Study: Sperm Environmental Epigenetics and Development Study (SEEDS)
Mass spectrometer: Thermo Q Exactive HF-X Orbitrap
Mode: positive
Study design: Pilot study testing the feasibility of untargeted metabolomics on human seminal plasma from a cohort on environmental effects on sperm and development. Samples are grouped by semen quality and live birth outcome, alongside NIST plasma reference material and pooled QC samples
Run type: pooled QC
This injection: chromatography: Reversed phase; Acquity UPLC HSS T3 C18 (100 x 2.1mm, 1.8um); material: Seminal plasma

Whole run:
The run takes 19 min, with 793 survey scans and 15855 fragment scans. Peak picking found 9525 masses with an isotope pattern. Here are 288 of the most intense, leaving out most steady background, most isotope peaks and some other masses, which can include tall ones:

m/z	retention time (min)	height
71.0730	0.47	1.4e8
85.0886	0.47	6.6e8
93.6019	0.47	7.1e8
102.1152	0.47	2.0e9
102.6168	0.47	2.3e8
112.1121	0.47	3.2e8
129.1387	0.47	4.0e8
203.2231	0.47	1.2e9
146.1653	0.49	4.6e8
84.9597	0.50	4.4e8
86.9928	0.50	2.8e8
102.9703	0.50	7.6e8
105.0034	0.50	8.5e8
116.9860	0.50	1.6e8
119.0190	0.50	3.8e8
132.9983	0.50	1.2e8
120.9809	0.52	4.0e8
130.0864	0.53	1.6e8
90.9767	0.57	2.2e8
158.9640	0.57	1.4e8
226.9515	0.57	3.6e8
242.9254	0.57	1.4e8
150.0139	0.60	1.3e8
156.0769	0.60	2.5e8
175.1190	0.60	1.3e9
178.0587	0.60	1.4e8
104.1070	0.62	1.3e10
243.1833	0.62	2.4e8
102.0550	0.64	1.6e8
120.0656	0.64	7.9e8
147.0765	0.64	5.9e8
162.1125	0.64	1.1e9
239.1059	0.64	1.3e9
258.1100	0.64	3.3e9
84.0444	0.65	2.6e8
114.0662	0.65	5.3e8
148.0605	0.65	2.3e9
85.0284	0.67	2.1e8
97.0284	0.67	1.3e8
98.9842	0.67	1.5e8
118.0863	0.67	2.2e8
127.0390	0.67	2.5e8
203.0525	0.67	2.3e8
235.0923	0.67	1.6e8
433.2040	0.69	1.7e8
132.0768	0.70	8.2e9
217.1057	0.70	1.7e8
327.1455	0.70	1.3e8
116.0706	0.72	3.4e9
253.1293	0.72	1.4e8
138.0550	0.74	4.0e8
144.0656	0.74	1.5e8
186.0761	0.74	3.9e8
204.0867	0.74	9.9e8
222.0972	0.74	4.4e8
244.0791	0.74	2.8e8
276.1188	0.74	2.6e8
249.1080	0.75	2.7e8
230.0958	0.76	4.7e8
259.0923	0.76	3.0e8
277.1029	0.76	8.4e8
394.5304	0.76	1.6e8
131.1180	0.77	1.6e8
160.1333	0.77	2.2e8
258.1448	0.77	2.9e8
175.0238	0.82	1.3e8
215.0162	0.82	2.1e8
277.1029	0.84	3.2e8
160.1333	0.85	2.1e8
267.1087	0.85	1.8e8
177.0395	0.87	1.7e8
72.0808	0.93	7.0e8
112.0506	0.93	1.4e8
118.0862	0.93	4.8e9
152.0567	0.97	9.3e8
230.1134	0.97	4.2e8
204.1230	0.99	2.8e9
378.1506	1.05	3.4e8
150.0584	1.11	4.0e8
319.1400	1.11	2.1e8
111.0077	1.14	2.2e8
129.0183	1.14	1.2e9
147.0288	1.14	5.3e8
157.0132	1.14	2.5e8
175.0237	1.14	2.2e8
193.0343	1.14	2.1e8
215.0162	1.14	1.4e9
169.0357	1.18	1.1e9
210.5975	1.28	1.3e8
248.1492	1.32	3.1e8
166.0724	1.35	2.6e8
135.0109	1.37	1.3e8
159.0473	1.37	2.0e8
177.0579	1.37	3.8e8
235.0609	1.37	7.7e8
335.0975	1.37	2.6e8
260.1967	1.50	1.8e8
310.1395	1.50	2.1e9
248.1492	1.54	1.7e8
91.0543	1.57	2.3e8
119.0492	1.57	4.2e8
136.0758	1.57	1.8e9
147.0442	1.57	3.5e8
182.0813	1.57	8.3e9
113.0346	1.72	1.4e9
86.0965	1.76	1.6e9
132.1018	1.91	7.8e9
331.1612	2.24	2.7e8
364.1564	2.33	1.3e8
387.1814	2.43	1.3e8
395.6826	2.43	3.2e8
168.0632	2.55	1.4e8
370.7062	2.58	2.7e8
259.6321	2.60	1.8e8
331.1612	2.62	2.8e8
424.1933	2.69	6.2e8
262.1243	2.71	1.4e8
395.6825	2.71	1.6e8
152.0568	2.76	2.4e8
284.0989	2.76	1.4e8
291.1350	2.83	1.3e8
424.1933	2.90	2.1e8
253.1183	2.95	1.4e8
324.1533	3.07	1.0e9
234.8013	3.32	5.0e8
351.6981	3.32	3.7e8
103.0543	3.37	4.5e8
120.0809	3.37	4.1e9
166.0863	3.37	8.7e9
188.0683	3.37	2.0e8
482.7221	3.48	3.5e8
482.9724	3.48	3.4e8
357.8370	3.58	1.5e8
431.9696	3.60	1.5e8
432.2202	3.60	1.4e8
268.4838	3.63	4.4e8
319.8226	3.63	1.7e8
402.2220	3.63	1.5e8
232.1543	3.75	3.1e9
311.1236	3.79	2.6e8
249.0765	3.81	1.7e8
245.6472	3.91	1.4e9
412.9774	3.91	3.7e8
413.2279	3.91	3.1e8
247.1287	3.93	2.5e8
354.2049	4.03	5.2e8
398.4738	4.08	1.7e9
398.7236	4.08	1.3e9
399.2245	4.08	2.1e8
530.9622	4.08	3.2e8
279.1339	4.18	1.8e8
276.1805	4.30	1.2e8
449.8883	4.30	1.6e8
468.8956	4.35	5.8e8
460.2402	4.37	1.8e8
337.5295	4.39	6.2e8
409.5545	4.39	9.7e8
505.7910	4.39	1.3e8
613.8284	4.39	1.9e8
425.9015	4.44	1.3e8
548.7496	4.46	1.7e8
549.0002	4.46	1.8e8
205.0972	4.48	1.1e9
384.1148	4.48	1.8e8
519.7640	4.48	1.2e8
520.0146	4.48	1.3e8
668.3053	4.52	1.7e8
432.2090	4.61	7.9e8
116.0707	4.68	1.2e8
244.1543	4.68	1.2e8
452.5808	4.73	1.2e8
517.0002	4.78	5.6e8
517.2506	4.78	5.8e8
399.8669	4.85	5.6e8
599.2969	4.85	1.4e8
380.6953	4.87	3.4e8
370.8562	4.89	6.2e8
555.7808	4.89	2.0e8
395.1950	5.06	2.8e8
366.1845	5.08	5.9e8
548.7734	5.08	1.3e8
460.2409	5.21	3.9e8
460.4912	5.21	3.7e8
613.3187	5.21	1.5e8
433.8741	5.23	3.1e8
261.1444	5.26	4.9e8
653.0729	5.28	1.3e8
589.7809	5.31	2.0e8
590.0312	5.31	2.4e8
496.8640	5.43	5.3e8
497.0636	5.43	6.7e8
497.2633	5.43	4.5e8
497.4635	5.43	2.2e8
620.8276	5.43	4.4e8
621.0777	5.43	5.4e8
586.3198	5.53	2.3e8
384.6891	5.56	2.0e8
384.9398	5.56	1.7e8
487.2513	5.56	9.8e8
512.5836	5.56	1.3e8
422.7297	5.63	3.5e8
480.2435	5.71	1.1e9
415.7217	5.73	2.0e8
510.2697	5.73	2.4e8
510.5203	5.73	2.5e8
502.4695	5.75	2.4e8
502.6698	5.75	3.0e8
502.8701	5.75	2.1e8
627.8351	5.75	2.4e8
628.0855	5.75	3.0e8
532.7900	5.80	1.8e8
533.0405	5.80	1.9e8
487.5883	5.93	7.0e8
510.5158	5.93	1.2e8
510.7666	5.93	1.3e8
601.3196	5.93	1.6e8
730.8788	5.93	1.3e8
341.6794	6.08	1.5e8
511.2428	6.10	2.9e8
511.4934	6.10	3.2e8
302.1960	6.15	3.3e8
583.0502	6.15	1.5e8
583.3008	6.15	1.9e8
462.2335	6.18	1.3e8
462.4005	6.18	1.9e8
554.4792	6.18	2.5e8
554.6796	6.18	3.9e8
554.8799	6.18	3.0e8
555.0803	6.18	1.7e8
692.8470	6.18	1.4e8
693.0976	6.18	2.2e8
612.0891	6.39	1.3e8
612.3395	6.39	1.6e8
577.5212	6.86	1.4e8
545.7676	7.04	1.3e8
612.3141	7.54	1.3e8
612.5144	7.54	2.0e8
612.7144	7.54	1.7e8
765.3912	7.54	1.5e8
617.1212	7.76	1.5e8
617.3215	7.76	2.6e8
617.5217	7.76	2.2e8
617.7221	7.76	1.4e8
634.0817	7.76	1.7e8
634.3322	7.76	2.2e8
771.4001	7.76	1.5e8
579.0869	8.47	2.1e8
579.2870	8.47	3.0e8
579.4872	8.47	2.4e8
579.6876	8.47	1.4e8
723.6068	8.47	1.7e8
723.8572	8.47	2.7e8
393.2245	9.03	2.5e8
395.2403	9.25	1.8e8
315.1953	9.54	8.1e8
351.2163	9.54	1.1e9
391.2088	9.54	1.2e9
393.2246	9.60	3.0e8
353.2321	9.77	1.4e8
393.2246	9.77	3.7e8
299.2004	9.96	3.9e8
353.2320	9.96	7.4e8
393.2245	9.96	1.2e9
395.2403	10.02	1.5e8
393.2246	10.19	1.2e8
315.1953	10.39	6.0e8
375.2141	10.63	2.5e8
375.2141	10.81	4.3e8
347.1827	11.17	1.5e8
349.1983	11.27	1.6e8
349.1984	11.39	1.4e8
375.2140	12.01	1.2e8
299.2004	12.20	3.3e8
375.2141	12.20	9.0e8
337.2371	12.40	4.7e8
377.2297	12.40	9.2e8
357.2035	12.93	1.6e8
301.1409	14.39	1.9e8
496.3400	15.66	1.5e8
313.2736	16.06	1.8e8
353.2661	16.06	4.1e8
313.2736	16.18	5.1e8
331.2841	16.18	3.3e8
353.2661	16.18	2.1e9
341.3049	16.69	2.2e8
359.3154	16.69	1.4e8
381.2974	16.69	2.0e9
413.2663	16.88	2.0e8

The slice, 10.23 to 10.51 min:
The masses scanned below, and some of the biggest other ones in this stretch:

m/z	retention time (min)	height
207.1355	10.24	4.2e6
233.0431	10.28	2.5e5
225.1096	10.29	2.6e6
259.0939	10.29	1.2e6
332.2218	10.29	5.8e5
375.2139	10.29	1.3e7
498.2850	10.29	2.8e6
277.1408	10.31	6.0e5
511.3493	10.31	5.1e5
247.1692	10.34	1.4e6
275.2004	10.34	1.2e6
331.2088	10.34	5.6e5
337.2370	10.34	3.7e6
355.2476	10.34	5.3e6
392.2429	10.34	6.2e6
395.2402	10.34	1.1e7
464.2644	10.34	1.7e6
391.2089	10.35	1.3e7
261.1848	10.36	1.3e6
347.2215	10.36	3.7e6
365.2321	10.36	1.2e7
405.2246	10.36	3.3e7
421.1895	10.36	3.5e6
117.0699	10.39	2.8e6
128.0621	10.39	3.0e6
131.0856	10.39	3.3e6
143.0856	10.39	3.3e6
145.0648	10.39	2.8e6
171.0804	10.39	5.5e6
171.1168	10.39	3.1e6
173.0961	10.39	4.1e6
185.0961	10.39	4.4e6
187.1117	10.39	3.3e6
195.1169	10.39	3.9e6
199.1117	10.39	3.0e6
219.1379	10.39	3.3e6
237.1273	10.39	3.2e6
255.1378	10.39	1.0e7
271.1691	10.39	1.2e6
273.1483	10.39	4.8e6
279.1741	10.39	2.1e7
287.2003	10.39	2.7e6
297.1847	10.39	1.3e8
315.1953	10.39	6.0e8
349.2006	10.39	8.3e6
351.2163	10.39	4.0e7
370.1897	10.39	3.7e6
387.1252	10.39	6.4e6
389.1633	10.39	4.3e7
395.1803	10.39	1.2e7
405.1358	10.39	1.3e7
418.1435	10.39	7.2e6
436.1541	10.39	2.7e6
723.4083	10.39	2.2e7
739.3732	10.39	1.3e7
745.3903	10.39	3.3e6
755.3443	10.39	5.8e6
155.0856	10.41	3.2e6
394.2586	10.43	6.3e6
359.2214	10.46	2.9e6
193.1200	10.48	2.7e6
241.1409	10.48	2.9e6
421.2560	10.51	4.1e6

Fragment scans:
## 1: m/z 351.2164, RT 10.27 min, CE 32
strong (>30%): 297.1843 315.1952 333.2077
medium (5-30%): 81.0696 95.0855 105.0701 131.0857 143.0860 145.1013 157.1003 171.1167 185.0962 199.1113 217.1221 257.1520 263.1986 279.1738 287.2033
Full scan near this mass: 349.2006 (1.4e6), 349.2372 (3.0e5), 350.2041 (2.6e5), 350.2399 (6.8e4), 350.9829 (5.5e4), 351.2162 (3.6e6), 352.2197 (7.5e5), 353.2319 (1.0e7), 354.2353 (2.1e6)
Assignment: Likely formula C20H30O5 ([M+H]+, ion C20H31O5+). Confidence 0.74.
Assigned peaks: m/z 81.0696 C6H9+ | m/z 95.0855 C7H11+ | m/z 105.0701 C8H9+ | m/z 131.0857 C10H11+ | m/z 143.0860 C11H11+ | m/z 145.1013 C11H13+ | m/z 171.1167 C13H15+ (C7H16O5 lost) | m/z 185.0962 C13H13O+ | m/z 217.1221 C14H17O2+ (C6H14O3 lost) | m/z 279.1738 C20H23O+ | m/z 297.1843 C20H25O2+ (3 H2O lost) | m/z 315.1952 C20H27O3+ (2 H2O lost)

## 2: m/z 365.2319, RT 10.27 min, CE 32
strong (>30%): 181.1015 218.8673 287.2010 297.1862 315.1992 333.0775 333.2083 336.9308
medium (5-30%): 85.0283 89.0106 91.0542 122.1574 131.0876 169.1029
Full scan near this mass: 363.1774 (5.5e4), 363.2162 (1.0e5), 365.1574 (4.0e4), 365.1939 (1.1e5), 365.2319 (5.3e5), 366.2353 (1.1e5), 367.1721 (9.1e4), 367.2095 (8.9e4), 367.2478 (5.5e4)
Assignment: Best ion formula, uncertain: C21H33O5+. A better scan would help confirm this.

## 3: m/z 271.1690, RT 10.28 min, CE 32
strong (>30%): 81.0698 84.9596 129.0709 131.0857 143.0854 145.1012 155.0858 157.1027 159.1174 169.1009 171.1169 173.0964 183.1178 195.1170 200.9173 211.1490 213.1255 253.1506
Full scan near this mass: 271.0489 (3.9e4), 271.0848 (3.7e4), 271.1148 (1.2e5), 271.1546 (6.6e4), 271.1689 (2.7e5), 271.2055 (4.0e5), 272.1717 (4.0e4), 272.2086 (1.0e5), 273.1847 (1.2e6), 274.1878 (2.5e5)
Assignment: Best ion formula, uncertain: C18H23O2+. Confidence 0.57. The spectrum may be mixed.
Structure candidates for C18H22O2 [M+H]+, most likely first: Dienedione, CC12CCC3=C4CCC(=O)C=C4CCC3C1CCC2=O (0.15) | other (0.85)
Assigned peaks: m/z 81.0698 C6H9+ (C12H14O2 lost) | m/z 129.0709 C10H9+ (C8H14O2 lost) | m/z 131.0857 C10H11+ (C8H12O2 lost) | m/z 143.0854 C11H11+ (C7H12O2 lost) | m/z 145.1012 C11H13+ (C7H10O2 lost) | m/z 155.0858 C12H11+ (C6H12O2 lost) | m/z 159.1174 C12H15+ (C6H8O2 lost) | m/z 169.1009 C13H13+ (C5H10O2 lost) | m/z 171.1169 C13H15+ (C5H8O2 lost) | m/z 173.0964 C12H13O+ (C6H10O lost) | m/z 183.1178 C14H15+ (C4H8O2 lost) | m/z 195.1170 C15H15+ (C3H8O2 lost) | m/z 211.1490 C16H19+ (C2H4O2 lost)

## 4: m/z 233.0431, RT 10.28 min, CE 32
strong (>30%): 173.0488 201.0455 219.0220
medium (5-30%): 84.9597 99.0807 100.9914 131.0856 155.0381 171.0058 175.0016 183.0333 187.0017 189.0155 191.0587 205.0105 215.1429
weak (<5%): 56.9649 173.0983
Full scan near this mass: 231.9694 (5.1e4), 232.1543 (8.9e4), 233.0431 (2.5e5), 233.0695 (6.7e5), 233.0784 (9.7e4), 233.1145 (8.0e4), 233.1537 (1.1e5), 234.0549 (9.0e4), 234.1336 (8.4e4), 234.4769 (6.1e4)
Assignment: Not annotated. The spectrum may be mixed.

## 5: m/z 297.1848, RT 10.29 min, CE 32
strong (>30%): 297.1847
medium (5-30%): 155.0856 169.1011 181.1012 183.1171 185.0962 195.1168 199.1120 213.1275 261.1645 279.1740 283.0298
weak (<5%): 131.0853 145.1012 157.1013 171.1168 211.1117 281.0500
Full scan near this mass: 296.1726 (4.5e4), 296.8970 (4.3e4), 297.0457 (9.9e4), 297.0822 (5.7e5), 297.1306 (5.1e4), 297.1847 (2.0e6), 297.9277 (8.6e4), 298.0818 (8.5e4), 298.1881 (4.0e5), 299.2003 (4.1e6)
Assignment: The ion is C20H25O2+. Confidence 1.00.
Assigned peaks: m/z 131.0853 C10H11+ (C10H14O2 lost) | m/z 145.1012 C11H13+ (C9H12O2 lost) | m/z 155.0856 C12H11+ (C8H14O2 lost) | m/z 157.1013 C12H13+ (C8H12O2 lost) | m/z 169.1011 C13H13+ (C7H12O2 lost) | m/z 171.1168 C13H15+ (C7H10O2 lost) | m/z 181.1012 C14H13+ (C6H12O2 lost) | m/z 183.1171 C14H15+ (C6H10O2 lost) | m/z 185.0962 C13H13O+ (C7H12O lost) | m/z 195.1168 C15H15+ (C5H10O2 lost) | m/z 199.1120 C14H15O+ (C6H10O lost) | m/z 211.1117 C15H15O+ (C5H10O lost) | m/z 213.1275 C15H17O+ (C5H8O lost) | m/z 261.1645 C20H21+ (2 H2O lost) | m/z 279.1740 C20H23O+ (H2O lost) | m/z 297.1847 C20H25O2+ precursor

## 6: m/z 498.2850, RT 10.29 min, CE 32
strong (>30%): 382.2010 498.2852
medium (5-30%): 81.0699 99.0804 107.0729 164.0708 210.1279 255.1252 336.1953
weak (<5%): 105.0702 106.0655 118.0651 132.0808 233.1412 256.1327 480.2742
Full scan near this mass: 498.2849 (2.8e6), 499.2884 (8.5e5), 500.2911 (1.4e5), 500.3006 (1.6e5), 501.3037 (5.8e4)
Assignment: The ion is C29H40NO6+. Confidence 0.98.
Assigned peaks: m/z 81.0699 C6H9+ | m/z 99.0804 C6H11O+ | m/z 105.0702 C8H9+ | m/z 106.0655 C7H8N+ | m/z 107.0729 C7H9N+• | m/z 118.0651 C8H8N+ | m/z 132.0808 C9H10N+ | m/z 164.0708 C9H10NO2+ | m/z 210.1279 C15H16N+ | m/z 255.1252 C16H17NO2+• | m/z 256.1327 C16H18NO2+ | m/z 336.1953 C22H26NO2+ (C7H14O4 lost) | m/z 382.2010 C23H28NO4+ (C6H12O2 lost) | m/z 480.2742 C29H38NO5+ (H2O lost) | m/z 498.2852 C29H40NO6+ precursor

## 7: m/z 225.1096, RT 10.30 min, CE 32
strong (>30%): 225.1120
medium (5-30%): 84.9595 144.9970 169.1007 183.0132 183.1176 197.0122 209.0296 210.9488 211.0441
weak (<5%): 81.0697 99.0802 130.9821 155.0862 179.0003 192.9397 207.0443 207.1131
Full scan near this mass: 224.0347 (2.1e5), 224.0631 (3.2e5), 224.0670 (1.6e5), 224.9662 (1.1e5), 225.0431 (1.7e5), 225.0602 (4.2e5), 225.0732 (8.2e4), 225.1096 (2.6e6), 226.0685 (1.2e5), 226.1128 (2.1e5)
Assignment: Fragments with one fitting formula: 99.0802 C6H11O+, 81.0697 C6H9+.

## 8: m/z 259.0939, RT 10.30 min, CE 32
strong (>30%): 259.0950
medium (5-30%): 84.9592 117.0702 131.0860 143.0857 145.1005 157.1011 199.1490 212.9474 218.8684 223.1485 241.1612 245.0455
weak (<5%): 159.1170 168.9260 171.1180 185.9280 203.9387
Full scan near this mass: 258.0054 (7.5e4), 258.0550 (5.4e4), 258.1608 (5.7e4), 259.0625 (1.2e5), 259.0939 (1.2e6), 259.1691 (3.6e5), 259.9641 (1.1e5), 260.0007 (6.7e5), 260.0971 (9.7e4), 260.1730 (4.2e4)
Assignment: The ion is C13H16NaO4+. Another ion of the same compound would help confirm this.

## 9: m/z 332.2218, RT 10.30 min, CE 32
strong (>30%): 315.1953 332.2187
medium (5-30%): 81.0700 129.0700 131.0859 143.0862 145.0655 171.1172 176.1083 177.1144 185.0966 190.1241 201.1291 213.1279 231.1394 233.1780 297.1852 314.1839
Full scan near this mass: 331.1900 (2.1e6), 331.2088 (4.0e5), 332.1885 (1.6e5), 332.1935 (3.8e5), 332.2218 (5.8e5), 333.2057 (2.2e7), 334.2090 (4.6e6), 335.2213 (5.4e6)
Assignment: Neutral losses: NH3 to 315.1953, H2O + NH3 to 297.1852. Fragments with one fitting formula: 171.1172 C13H15+, 143.0862 C11H11+, 131.0859 C10H11+, 129.0700 C10H9+, 81.0700 C6H9+. The spectrum may be mixed.

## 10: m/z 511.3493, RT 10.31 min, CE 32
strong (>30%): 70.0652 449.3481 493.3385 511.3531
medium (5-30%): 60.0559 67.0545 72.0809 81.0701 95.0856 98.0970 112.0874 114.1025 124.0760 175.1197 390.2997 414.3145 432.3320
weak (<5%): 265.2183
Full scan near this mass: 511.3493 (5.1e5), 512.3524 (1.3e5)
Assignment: Tentative formulas, best first: C26H47N4O6+, score 0.74. The first would be C26H46N4O6 as [M+H]+. If C26H47N4O6+: assigned product ions: 493.3385 C26H45N4O5+, 449.3481 C25H45N4O3+, 390.2997 C24H40NO3+, 175.1197 C6H15N4O2+, 124.0760 C7H10NO+, 114.1025 C5H12N3+, 112.0874 C5H10N3+, 98.0970 C6H12N+, 95.0856 C7H11+, 81.0701 C6H9+, 72.0809 C4H10N+, 70.0652 C4H8N+, 67.0545 C5H7+. Neutral losses: H2O to 493.3385.

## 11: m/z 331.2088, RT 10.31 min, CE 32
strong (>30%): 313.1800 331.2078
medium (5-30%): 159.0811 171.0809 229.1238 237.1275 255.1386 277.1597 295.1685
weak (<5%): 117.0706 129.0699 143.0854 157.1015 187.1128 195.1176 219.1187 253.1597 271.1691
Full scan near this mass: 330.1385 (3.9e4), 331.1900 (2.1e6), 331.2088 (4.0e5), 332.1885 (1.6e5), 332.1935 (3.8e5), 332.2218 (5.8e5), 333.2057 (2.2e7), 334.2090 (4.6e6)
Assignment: Likely calcium adduct ion: CaC15H35N2OS+. Confidence 0.51. The spectrum may be mixed.

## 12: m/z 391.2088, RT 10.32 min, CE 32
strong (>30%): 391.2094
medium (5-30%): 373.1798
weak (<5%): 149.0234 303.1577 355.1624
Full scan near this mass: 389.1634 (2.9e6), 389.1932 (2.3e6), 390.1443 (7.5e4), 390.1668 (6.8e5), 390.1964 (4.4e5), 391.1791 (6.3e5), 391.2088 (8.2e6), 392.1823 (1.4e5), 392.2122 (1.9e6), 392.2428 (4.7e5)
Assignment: Best ion formula, uncertain: C20H32NaO6+. A better scan would help confirm this.

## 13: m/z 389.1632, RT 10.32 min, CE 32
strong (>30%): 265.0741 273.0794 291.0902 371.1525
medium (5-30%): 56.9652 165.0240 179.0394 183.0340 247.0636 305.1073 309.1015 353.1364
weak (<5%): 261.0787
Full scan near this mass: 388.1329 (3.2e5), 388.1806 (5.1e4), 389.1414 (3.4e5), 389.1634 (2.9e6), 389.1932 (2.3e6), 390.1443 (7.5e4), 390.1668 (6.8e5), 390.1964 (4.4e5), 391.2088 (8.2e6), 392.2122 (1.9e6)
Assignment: Likely metal adduct ion. Confidence 0.52.

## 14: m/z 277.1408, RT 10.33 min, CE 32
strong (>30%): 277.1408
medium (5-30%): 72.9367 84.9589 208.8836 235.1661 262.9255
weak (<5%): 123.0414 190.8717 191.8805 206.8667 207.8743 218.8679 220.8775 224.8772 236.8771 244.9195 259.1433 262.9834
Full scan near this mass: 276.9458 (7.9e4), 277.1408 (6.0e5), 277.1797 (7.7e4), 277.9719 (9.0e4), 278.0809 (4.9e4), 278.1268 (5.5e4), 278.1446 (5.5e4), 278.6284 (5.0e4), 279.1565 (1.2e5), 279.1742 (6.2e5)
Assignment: Likely inorganic or metal-containing ion. Confidence 0.80.

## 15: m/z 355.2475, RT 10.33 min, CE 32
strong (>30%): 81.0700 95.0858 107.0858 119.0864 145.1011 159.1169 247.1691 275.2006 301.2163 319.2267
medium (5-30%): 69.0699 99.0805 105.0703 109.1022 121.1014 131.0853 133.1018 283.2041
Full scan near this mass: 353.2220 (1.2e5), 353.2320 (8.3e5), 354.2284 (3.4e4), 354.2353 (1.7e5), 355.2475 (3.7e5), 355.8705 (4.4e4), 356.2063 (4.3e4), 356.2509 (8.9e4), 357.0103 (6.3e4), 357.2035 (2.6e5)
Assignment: The ion is C20H35O5+. Confidence 1.00.
Structure candidates for C20H34O5 [M+H]+, most likely first: CC1CCC2(CO)C(C(=O)O)=CCCC2C1(C)CCC(CO)CCO (0.06) | dinoprost, CCCCCC(O)C=CC1C(O)CC(O)C1CC=CCCCC(=O)O (0.05) | other (0.89)
Assigned peaks: m/z 69.0699 C5H9+ | m/z 81.0700 C6H9+ | m/z 95.0858 C7H11+ | m/z 99.0805 C6H11O+ | m/z 105.0703 C8H9+ | m/z 107.0858 C8H11+ | m/z 109.1022 C8H13+ | m/z 119.0864 C9H11+ | m/z 121.1014 C9H13+ | m/z 131.0853 C10H11+ | m/z 133.1018 C10H13+ | m/z 145.1011 C11H13+ | m/z 159.1169 C12H15+ | m/z 275.2006 C18H27O2+ | m/z 301.2163 C20H29O2+ (3 H2O lost) | m/z 319.2267 C20H31O3+ (2 H2O lost)

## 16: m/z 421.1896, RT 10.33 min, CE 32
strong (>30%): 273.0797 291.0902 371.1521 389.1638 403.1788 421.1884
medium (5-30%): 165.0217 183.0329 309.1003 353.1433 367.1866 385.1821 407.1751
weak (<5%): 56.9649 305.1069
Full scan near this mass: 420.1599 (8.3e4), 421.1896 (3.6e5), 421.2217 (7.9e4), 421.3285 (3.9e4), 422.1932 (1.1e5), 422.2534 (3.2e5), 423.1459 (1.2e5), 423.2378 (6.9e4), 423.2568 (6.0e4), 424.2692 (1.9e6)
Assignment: Tentative formulas, best first: C19H33O8S+, score 0.46. Neutral losses: H2O to 403.1788, CH4O to 389.1638.

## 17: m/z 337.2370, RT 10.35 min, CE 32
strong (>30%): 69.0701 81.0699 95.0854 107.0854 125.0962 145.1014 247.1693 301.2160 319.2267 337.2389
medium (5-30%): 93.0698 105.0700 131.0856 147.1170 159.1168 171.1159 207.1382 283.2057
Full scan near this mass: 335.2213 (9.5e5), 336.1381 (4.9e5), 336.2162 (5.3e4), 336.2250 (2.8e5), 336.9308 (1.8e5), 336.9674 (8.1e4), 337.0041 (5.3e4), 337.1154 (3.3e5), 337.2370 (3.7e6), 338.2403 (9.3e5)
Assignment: The ion is C20H33O4+. Possibly formed in the source. Confidence 1.00.
Assigned peaks: m/z 69.0701 C5H9+ | m/z 81.0699 C6H9+ | m/z 93.0698 C7H9+ | m/z 95.0854 C7H11+ | m/z 105.0700 C8H9+ | m/z 107.0854 C8H11+ | m/z 125.0962 C8H13O+ | m/z 131.0856 C10H11+ | m/z 145.1014 C11H13+ (C9H20O4 lost) | m/z 147.1170 C11H15+ (C9H18O4 lost) | m/z 159.1168 C12H15+ (C8H18O4 lost) | m/z 207.1382 C13H19O2+ (C7H14O2 lost) | m/z 247.1693 C16H23O2+ (C4H10O2 lost) | m/z 283.2057 C20H27O+ (3 H2O lost) | m/z 301.2160 C20H29O2+ (2 H2O lost) | m/z 319.2267 C20H31O3+ (H2O lost) | m/z 337.2389 C20H33O4+ precursor

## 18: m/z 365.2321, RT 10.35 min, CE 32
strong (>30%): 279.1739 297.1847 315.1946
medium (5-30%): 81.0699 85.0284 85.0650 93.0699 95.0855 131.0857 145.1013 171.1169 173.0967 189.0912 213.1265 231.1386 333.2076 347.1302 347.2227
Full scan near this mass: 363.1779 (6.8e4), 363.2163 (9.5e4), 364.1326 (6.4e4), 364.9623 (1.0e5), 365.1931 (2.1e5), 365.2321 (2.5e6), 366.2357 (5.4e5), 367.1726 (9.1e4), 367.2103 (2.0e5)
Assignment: The ion is C21H33O5+. Confidence 0.99.
Assigned peaks: m/z 81.0699 C6H9+ | m/z 85.0284 C4H5O2+ | m/z 85.0650 C5H9O+ | m/z 93.0699 C7H9+ | m/z 95.0855 C7H11+ | m/z 131.0857 C10H11+ | m/z 145.1013 C11H13+ | m/z 171.1169 C13H15+ (C8H18O5 lost) | m/z 173.0967 C12H13O+ (C9H20O4 lost) | m/z 189.0912 C12H13O2+ (C9H20O3 lost) | m/z 231.1386 C15H19O2+ (C6H14O3 lost) | m/z 279.1739 C20H23O+ | m/z 297.1847 C20H25O2+ | m/z 315.1946 C20H27O3+ | m/z 347.2227 C21H31O4+ (H2O lost)

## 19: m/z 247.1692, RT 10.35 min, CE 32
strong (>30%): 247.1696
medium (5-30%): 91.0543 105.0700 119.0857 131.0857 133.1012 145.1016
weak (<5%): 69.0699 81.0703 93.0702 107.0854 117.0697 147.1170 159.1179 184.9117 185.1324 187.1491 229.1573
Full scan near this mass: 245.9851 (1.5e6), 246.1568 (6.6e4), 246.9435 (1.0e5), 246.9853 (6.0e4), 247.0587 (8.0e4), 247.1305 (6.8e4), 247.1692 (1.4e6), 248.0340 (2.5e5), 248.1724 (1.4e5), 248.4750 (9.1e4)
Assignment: The ion is C16H23O2+. Confidence 1.00.
Assigned peaks: m/z 69.0699 C5H9+ (C11H14O2 lost) | m/z 81.0703 C6H9+ (C10H14O2 lost) | m/z 91.0543 C7H7+ (C9H16O2 lost) | m/z 93.0702 C7H9+ (C9H14O2 lost) | m/z 105.0700 C8H9+ (C8H14O2 lost) | m/z 107.0854 C8H11+ (C8H12O2 lost) | m/z 117.0697 C9H9+ (C7H14O2 lost) | m/z 119.0857 C9H11+ (C7H12O2 lost) | m/z 131.0857 C10H11+ (C6H12O2 lost) | m/z 133.1012 C10H13+ (C6H10O2 lost) | m/z 145.1016 C11H13+ (C5H10O2 lost) | m/z 147.1170 C11H15+ (C5H8O2 lost) | m/z 159.1179 C12H15+ (C4H8O2 lost) | m/z 185.1324 C14H17+ (C2H6O2 lost) | m/z 187.1491 C14H19+ (C2H4O2 lost) | m/z 247.1696 C16H23O2+ precursor

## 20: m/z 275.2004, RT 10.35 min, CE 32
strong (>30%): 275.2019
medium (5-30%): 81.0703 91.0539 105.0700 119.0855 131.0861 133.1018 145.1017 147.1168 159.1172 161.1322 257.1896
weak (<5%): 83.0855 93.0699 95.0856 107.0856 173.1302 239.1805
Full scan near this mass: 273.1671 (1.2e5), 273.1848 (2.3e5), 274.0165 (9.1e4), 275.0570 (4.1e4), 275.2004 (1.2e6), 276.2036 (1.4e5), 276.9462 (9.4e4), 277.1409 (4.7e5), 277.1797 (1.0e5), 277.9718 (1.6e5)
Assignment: Appears at about the same time as scan 15, whose fragments include this mass, so it may be a piece formed before the scan. Without that clue: The ion is C18H27O2+. Confidence 1.00. Class: Fatty Acyls.
Assigned peaks: m/z 81.0703 C6H9+ (C12H18O2 lost) | m/z 83.0855 C6H11+ (C12H16O2 lost) | m/z 91.0539 C7H7+ (C11H20O2 lost) | m/z 93.0699 C7H9+ (C11H18O2 lost) | m/z 95.0856 C7H11+ (C11H16O2 lost) | m/z 105.0700 C8H9+ (C10H18O2 lost) | m/z 107.0856 C8H11+ (C10H16O2 lost) | m/z 119.0855 C9H11+ (C9H16O2 lost) | m/z 131.0861 C10H11+ (C8H16O2 lost) | m/z 133.1018 C10H13+ (C8H14O2 lost) | m/z 145.1017 C11H13+ (C7H14O2 lost) | m/z 147.1168 C11H15+ (C7H12O2 lost) | m/z 159.1172 C12H15+ (C6H12O2 lost) | m/z 161.1322 C12H17+ (C6H10O2 lost) | m/z 239.1805 C18H23+ (2 H2O lost) | m/z 257.1896 C18H25O+ (H2O lost) | m/z 275.2019 C18H27O2+ precursor

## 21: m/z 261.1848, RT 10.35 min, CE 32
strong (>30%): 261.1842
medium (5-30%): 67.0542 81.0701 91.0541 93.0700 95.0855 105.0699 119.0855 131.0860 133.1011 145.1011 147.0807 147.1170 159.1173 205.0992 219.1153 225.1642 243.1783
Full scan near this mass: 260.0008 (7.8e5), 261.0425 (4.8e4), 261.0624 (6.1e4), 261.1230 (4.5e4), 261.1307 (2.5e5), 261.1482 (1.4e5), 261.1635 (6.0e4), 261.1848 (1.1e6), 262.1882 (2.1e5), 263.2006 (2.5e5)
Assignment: The ion is C17H25O2+. Confidence 0.99.
Assigned peaks: m/z 67.0542 C5H7+ (C12H18O2 lost) | m/z 81.0701 C6H9+ (C11H16O2 lost) | m/z 91.0541 C7H7+ (C10H18O2 lost) | m/z 93.0700 C7H9+ (C10H16O2 lost) | m/z 95.0855 C7H11+ (C10H14O2 lost) | m/z 105.0699 C8H9+ (C9H16O2 lost) | m/z 119.0855 C9H11+ (C8H14O2 lost) | m/z 131.0860 C10H11+ (C7H14O2 lost) | m/z 133.1011 C10H13+ (C7H12O2 lost) | m/z 145.1011 C11H13+ (C6H12O2 lost) | m/z 147.0807 C10H11O+ (C7H14O lost) | m/z 147.1170 C11H15+ (C6H10O2 lost) | m/z 159.1173 C12H15+ (C5H10O2 lost) | m/z 225.1642 C17H21+ (2 H2O lost) | m/z 261.1842 C17H25O2+ precursor

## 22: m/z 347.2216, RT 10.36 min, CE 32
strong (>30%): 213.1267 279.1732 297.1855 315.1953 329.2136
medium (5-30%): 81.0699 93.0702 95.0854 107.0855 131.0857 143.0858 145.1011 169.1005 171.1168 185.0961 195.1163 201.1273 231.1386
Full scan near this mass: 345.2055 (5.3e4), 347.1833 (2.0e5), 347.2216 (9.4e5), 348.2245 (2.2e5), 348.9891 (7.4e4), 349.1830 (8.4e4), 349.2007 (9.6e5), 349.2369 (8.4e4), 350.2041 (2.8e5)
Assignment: Comes out with scan 18, which has this ion among its fragments, so it may be a piece broken off in the ion source. Without that clue: Neutral losses: CH4O to 315.1953. Fragments with one fitting formula: 171.1168 C13H15+, 145.1011 C11H13+, 143.0858 C11H11+, 131.0857 C10H11+, 107.0855 C8H11+, 95.0854 C7H11+, 93.0702 C7H9+, 81.0699 C6H9+.

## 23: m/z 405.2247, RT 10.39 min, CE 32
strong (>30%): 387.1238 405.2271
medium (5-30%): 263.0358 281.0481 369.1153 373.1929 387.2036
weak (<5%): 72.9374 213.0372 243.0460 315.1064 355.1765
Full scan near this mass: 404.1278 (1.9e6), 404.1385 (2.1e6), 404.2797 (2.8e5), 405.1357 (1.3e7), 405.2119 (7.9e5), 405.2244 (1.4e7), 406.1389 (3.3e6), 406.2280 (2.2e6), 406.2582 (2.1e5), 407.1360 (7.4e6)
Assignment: The ion is C21H34NaO6+. A better scan would help confirm this. Some main peaks are unassigned, so the spectrum may be mixed. The spectrum may be mixed.

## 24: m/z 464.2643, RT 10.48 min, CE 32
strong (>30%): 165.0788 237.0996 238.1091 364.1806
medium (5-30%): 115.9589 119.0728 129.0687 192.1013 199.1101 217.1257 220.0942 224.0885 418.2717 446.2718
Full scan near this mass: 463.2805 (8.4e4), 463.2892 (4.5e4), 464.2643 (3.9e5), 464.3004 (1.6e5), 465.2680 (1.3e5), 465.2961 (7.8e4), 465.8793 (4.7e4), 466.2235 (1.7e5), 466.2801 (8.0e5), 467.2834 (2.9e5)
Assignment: Best ion formula, uncertain: C25H38NO7+. A better scan would help confirm this.

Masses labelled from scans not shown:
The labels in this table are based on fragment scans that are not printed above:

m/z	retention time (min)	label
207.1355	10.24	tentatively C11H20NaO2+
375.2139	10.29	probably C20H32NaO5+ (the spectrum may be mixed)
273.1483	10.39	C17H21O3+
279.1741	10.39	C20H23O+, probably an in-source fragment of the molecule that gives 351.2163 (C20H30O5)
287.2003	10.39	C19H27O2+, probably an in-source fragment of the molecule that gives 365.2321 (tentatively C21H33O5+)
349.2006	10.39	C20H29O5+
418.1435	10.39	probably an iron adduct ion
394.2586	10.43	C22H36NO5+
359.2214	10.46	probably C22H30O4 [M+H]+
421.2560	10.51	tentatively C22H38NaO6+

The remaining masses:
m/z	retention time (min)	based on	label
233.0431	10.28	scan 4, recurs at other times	not assigned (perhaps background, or a peak's tail)
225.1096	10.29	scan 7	not assigned
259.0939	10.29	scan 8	probably C13H16NaO4+
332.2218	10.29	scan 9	not assigned
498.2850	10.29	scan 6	C29H40NO6+
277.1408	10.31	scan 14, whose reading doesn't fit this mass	not assigned
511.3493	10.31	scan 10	not assigned
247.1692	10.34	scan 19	C16H23O2+
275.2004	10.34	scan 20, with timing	C18H27O2+, probably an in-source fragment of the molecule that gives 355.2476 (C20H35O5+)
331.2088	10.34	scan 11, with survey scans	probably an isotope peak of 329.2110
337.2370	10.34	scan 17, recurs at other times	C20H33O4+ (perhaps background, or a peak's tail)
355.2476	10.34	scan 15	C20H35O5+
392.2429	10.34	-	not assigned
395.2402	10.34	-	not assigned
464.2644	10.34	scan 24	tentatively C25H38NO7+
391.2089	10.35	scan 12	tentatively C20H32NaO6+
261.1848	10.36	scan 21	C17H25O2+
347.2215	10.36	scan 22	not assigned
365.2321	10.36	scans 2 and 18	tentatively C21H33O5+
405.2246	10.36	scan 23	probably C21H34NaO6+ (the spectrum may be mixed)
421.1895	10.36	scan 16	not assigned
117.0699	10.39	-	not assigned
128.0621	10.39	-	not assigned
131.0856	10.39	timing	probably an in-source fragment of the molecule that gives 351.2163 (C20H30O5)
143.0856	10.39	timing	probably an in-source fragment of the molecule that gives 351.2163 (C20H30O5)
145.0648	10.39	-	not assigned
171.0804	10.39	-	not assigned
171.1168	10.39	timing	probably an in-source fragment of the molecule that gives 351.2163 (C20H30O5)
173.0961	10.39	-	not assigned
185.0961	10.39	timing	probably an in-source fragment of the molecule that gives 351.2163 (C20H30O5)
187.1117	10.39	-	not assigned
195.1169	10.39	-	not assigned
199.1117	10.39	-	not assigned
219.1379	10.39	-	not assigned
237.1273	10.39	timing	probably [M+H-2H2O]+ of the molecule that gives 273.1483 (C17H20O3)
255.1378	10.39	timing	probably [M+H-H2O]+ of the molecule that gives 273.1483 (C17H20O3)
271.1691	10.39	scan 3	tentatively C18H23O2+ (the spectrum may be mixed)
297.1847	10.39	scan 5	C20H25O2+
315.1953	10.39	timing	probably [M+H-2H2O]+ of the molecule that gives 351.2163 (C20H30O5)
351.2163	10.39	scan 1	probably C20H30O5 [M+H]+
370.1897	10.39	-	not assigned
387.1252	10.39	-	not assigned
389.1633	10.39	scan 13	probably a metal adduct ion
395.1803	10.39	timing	probably [M+2Na-H]+ of the molecule that gives 351.2163 (C20H30O5)
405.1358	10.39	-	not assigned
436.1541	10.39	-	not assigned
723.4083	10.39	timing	probably [2M+Na]+ of the molecule that gives 351.2163 (C20H30O5)
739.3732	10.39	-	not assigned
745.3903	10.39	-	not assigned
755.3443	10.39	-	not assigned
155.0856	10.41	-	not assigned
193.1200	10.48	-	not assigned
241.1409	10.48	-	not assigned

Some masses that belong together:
- At 10.39 min, 9 masses probably come from one molecule, C20H30O5: 351.2163 [M+H]+, 315.1953 [M+H-2H2O]+, 395.1803 [M+2Na-H]+, 723.4083 [2M+Na]+, 131.0856 fragment, 143.0856 fragment, 171.1168 fragment, 185.0961 fragment and 279.1741 fragment.
- At 10.39 min, 3 masses probably come from one molecule, C17H20O3: 273.1483 [M+H]+, 255.1378 [M+H-H2O]+ and 237.1273 [M+H-2H2O]+.